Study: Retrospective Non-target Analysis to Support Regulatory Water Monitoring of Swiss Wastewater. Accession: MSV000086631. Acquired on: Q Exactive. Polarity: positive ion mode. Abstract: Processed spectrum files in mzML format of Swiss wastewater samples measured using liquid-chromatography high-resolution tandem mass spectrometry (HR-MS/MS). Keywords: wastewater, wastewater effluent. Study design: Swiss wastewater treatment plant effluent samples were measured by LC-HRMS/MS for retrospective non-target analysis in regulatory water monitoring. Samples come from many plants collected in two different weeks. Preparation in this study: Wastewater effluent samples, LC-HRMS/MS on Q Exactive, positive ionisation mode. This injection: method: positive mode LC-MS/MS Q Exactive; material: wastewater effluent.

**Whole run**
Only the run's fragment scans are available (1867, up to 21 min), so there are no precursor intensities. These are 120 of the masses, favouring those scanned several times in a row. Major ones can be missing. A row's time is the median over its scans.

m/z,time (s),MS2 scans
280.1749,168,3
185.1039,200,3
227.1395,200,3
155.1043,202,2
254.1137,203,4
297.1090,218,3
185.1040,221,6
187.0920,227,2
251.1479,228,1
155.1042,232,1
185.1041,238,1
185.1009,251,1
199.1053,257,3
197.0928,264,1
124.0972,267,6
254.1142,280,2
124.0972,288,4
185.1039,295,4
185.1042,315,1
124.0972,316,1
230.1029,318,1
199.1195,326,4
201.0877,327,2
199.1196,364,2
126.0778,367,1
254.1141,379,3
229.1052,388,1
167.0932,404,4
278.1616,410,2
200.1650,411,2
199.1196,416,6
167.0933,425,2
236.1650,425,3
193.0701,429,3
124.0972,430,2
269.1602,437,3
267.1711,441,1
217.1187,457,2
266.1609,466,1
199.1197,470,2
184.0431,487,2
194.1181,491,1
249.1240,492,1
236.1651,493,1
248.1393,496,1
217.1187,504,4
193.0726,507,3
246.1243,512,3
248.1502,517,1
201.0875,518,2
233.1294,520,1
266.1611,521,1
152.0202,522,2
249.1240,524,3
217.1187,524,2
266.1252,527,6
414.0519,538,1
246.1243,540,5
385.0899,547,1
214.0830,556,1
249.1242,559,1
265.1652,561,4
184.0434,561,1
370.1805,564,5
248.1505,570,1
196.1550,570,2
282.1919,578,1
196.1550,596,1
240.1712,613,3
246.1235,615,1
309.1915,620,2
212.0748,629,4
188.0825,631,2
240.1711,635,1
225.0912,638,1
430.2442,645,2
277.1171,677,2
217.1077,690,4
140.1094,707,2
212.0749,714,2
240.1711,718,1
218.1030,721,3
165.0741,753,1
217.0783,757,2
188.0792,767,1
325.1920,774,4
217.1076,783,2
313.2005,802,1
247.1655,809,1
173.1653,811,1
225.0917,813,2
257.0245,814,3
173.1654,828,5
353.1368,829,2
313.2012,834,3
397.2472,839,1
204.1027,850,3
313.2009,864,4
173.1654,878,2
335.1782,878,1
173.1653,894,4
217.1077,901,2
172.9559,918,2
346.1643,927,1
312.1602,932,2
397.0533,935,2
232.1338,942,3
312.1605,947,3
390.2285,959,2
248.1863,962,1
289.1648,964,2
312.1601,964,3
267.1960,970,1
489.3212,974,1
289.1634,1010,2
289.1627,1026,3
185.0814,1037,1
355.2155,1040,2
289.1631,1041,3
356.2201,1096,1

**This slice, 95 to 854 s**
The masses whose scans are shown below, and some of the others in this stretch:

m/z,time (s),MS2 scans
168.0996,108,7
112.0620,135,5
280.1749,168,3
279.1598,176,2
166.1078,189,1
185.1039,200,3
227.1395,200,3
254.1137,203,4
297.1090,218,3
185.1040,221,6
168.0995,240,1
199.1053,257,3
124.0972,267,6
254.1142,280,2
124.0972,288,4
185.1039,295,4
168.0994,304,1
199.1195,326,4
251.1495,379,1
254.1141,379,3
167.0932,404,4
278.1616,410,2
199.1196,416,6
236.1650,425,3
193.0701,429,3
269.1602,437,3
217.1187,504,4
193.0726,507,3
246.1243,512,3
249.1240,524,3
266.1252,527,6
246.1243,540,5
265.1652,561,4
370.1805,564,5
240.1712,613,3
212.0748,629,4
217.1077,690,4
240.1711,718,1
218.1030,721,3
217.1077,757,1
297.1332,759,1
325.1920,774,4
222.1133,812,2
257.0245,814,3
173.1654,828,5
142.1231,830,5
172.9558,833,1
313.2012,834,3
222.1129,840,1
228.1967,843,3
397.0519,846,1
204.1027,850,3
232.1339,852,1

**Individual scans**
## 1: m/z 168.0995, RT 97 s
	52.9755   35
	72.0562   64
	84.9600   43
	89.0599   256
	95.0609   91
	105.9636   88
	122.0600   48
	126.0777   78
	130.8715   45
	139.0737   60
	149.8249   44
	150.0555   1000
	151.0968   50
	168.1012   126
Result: Tentative composition C5H10N7+. This spectrum alone may not be enough to confirm it. Much of the strong signal is not assigned to this ion.

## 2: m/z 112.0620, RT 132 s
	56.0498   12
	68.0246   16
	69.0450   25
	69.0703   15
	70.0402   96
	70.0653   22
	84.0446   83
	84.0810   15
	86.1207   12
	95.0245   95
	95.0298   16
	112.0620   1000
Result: Tentatively 1,3,5-Triazine-2,4-diamine, Nc1ncnc(N)n1 (C3H5N5, [M+H]+).

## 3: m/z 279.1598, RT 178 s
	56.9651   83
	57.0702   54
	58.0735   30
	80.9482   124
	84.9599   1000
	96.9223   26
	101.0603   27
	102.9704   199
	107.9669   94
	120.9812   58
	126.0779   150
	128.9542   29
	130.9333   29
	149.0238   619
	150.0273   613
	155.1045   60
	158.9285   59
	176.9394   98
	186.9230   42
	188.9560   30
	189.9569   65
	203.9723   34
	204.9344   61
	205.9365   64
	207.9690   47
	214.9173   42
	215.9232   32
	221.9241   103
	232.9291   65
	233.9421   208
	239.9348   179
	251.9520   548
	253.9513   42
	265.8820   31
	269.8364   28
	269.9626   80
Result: Tentative composition C16H23O4+. Much of the strong signal is not assigned to this ion.

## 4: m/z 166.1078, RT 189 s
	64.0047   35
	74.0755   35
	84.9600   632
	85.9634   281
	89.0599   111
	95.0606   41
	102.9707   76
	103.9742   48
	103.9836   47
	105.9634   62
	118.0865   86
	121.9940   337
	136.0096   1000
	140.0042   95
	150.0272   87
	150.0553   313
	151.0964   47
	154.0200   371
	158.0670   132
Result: Tentative composition C6H16NO4+. This spectrum alone may not be enough to confirm it. Much of the strong signal is not assigned to this ion.

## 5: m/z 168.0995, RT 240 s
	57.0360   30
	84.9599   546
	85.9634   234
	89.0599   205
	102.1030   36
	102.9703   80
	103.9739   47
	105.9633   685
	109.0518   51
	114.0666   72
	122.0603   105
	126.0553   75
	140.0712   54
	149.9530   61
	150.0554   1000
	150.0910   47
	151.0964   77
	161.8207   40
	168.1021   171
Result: Fragments with one fitting formula: 122.0603 C7H8NO+, 114.0666 C4H8N3O+, 89.0599 C4H9O2+. No confident formula. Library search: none.

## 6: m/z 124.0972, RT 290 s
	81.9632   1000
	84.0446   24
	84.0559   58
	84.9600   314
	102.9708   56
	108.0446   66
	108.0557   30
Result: No confident formula. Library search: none.

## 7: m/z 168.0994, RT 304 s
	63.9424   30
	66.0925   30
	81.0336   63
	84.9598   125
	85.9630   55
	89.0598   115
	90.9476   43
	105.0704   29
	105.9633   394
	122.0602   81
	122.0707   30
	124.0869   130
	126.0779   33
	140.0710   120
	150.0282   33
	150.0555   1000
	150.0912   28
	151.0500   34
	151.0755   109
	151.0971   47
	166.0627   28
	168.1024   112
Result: Fragments with one fitting formula: 124.0869 C6H10N3+, 122.0602 C7H8NO+, 89.0598 C4H9O2+. No confident formula. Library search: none.

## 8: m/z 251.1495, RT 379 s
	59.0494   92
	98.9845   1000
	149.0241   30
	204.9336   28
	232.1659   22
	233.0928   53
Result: Tentative composition C11H23O6+. This spectrum alone may not be enough to confirm it. Much of the strong signal is not assigned to this ion.

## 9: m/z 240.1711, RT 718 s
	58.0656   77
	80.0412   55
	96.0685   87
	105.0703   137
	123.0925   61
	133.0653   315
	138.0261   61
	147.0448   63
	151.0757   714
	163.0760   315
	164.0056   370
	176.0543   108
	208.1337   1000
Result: Fragments with one fitting formula: 151.0757 C9H11O2+, 123.0925 C7H11N2+, 105.0703 C8H9+, 58.0656 C3H8N+. No confident formula. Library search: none.

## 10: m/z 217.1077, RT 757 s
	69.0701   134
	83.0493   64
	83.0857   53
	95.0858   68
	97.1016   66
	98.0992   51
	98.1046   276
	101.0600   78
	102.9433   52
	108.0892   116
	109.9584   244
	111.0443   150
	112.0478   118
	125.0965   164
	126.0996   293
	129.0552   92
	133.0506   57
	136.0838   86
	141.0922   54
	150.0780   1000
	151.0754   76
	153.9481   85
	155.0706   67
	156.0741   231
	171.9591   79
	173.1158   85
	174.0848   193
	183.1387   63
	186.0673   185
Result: Tentative composition C10H17O5+. This spectrum alone may not be enough to confirm it. Much of the strong signal is not assigned to this ion.

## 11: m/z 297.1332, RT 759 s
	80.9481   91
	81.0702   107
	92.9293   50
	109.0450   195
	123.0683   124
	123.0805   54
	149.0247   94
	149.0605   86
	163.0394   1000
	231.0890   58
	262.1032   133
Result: Fragments with one fitting formula: 123.0805 C8H11O+, 81.0702 C6H9+. Tentative formulas, best first: C15H21O6+ 0.17. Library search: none.

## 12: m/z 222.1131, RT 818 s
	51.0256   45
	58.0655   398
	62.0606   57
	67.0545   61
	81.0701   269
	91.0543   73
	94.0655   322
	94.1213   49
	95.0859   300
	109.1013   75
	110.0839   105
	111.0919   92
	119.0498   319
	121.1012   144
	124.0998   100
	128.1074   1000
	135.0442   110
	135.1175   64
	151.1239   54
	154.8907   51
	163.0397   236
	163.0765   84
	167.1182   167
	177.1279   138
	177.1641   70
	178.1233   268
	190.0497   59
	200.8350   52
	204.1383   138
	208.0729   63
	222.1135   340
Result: The ion is C12H16NO3+.
Annotated peaks: 58.0655: C3H8N+ (C9H8O3 lost) | 62.0606: C2H8NO+ (C10H8O2 lost) | 67.0545: C5H7+ (C7H9NO3 lost) | 81.0701: C6H9+ (C6H7NO3 lost) | 91.0543: C7H7+ (C5H9NO3 lost) | 94.0655: C6H8N+ (C6H8O3 lost) | 95.0859: C7H11+ (C5H5NO3 lost) | 109.1013: C8H13+ (C4H3NO3 lost) | 119.0498: C8H7O+ (C4H9NO2 lost) | 121.1012: C9H13+ (C3H3NO3 lost) | 135.0442: C8H7O2+ (C4H9NO lost) | 135.1175: C10H15+ (C2HNO3 lost) | 163.0397: C9H7O3+ (C3H9N lost) | 163.0765: C10H11O2+ (C2H5NO lost) | 178.1233: C11H16NO+ (CO2 lost) | 222.1135: precursor

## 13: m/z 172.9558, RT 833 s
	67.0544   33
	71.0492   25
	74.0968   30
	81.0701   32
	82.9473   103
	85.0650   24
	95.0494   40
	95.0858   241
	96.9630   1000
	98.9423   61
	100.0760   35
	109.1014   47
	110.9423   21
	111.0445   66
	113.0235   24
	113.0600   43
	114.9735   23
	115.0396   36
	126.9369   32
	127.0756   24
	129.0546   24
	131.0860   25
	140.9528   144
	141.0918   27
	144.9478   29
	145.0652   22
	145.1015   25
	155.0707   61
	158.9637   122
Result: No confident formula. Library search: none.

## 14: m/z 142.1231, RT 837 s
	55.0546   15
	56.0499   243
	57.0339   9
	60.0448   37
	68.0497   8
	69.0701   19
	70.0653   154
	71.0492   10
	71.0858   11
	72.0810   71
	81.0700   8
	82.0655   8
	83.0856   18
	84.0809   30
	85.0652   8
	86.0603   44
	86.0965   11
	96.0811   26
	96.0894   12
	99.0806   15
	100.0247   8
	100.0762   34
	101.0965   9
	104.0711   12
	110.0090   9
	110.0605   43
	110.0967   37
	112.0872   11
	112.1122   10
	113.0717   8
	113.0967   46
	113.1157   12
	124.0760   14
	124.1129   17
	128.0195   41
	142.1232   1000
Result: The ion is C8H16NO+.
Annotated peaks: 55.0546: C4H7+ (C4H9NO lost) | 56.0499: C3H6N+ (C5H10O lost) | 60.0448: C2H6NO+ (C6H10 lost) | 69.0701: C5H9+ (C3H7NO lost) | 70.0653: C4H8N+ (C4H8O lost) | 71.0858: C5H11+ (C3H5NO lost) | 72.0810: C4H10N+ (C4H6O lost) | 83.0856: C6H11+ (C2H5NO lost) | 84.0809: C5H10N+ (C3H6O lost) | 86.0603: C4H8NO+ (C4H8 lost) | 86.0965: C5H12N+ (C3H4O lost) | 96.0811: C6H10N+ (C2H6O lost) | 99.0806: C6H11O+ (C2H5N lost) | 100.0762: C5H10NO+ (C3H6 lost) | 110.0967: C7H12N+ (CH4O lost) | 112.1122: C7H14N+ (CH2O lost) | 113.0967: C7H13O+ (CH3N lost) | 124.1129: C8H14N+ (H2O lost) | 142.1232: precursor

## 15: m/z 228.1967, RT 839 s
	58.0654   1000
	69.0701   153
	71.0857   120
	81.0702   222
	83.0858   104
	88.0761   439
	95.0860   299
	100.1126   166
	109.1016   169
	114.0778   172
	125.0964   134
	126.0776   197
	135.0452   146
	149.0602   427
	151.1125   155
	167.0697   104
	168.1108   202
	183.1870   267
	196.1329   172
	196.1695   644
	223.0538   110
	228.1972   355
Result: The ion is C13H26NO2+.
Annotated peaks: 58.0654: C3H8N+ (C10H18O2 lost) | 69.0701: C5H9+ (C8H17NO2 lost) | 71.0857: C5H11+ (C8H15NO2 lost) | 81.0702: C6H9+ (C7H17NO2 lost) | 83.0858: C6H11+ (C7H15NO2 lost) | 88.0761: C4H10NO+ (C9H16O lost) | 95.0860: C7H11+ (C6H15NO2 lost) | 100.1126: C6H14N+ (C7H12O2 lost) | 109.1016: C8H13+ (C5H13NO2 lost) | 125.0964: C8H13O+ (C5H13NO lost) | 151.1125: C10H15O+ | 196.1695: C12H22NO+ (CH4O lost) | 228.1972: precursor

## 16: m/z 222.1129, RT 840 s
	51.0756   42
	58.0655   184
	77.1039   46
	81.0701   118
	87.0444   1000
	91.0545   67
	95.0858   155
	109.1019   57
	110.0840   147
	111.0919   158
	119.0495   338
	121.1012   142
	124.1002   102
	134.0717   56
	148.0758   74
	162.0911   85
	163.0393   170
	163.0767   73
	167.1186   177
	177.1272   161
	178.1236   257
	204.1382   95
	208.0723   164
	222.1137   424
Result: The ion is C12H16NO3+.
Annotated peaks: 58.0655: C3H8N+ (C9H8O3 lost) | 81.0701: C6H9+ (C6H7NO3 lost) | 87.0444: C4H7O2+ (C8H9NO lost) | 91.0545: C7H7+ (C5H9NO3 lost) | 95.0858: C7H11+ (C5H5NO3 lost) | 109.1019: C8H13+ (C4H3NO3 lost) | 119.0495: C8H7O+ (C4H9NO2 lost) | 121.1012: C9H13+ (C3H3NO3 lost) | 148.0758: C9H10NO+ (C3H6O2 lost) | 162.0911: C10H12NO+ (C2H4O2 lost) | 163.0393: C9H7O3+ (C3H9N lost) | 163.0767: C10H11O2+ (C2H5NO lost) | 178.1236: C11H16NO+ (CO2 lost) | 222.1137: precursor

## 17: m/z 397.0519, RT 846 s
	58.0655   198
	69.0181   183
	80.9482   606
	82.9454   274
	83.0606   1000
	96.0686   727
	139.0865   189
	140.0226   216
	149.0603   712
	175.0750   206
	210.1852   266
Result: Fragments with one fitting formula: 139.0865 C7H11N2O+, 83.0606 C4H7N2+, 58.0655 C3H8N+. No confident formula. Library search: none.

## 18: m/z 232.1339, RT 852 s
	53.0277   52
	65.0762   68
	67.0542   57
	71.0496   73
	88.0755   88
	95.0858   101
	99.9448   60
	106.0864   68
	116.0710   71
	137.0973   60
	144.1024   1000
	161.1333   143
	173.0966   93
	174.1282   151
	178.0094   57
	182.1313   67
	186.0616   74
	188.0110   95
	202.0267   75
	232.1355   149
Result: Tentative composition C14H18NO2+.
Annotated peaks: 67.0542: C5H7+ (C9H11NO2 lost) | 71.0496: C4H7O+ (C10H11NO lost) | 88.0755: C4H10NO+ (C10H8O lost) | 95.0858: C7H11+ (C7H7NO2 lost) | 106.0864: C4H12NO2+ (C10H6 lost) | 116.0710: C5H10NO2+ (C9H8 lost) | 137.0973: C9H13O+ (C5H5NO lost) | 144.1024: C7H14NO2+ (C7H4 lost) | 161.1333: C12H17+ (C2HNO2 lost) | 173.0966: C12H13O+ (C2H5NO lost) | 174.1282: C12H16N+ (C2H2O2 lost) | 232.1355: precursor

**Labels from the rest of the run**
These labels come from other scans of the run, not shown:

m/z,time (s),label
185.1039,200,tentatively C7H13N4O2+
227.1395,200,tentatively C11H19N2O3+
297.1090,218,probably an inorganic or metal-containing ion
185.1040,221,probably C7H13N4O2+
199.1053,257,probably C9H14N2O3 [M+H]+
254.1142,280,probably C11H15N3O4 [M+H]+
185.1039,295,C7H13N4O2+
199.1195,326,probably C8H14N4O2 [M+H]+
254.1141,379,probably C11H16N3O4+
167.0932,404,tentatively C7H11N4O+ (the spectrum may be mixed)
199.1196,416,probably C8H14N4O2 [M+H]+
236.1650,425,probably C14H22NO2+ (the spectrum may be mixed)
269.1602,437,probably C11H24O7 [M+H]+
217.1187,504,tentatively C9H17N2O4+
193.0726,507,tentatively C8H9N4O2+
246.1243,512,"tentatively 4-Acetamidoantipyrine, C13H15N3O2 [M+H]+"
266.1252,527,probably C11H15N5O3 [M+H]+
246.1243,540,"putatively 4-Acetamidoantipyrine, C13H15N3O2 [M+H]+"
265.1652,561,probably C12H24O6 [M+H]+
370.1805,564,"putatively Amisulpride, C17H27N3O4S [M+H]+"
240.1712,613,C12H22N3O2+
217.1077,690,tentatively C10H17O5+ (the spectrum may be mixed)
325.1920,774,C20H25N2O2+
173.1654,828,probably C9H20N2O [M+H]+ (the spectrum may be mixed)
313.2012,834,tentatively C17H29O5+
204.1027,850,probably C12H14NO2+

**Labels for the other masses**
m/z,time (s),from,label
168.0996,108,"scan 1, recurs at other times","tentatively C5H10N7+ (the spectrum may be mixed) (perhaps background, or a peak's tail)"
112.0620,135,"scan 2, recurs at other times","tentatively 1,3,5-Triazine-2,4-diamine, C3H5N5 [M+H]+, usually a lab contaminant (perhaps background, or a peak's tail)"
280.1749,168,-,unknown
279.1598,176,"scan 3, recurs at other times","tentatively C16H23O4+ (the spectrum may be mixed) (perhaps background, or a peak's tail)"
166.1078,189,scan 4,tentatively C6H16NO4+ (the spectrum may be mixed)
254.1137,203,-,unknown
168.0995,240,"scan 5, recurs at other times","unknown (perhaps background, or a peak's tail)"
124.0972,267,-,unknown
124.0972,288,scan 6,unknown
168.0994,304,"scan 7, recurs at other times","unknown (perhaps background, or a peak's tail)"
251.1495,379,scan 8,tentatively C11H23O6+ (the spectrum may be mixed)
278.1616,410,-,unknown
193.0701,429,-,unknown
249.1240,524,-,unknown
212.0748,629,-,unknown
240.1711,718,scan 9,unknown
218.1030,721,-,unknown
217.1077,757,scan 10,tentatively C10H17O5+ (the spectrum may be mixed)
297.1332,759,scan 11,unknown
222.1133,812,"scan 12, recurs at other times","C12H16NO3+ (perhaps background, or a peak's tail)"
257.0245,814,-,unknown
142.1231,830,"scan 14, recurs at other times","C8H16NO+ (perhaps background, or a peak's tail)"
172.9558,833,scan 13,unknown
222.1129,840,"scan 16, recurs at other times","C12H16NO3+ (perhaps background, or a peak's tail)"
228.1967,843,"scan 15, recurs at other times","C13H26NO2+ (perhaps background, or a peak's tail)"
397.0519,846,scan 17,unknown
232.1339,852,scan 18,tentatively C14H18NO2+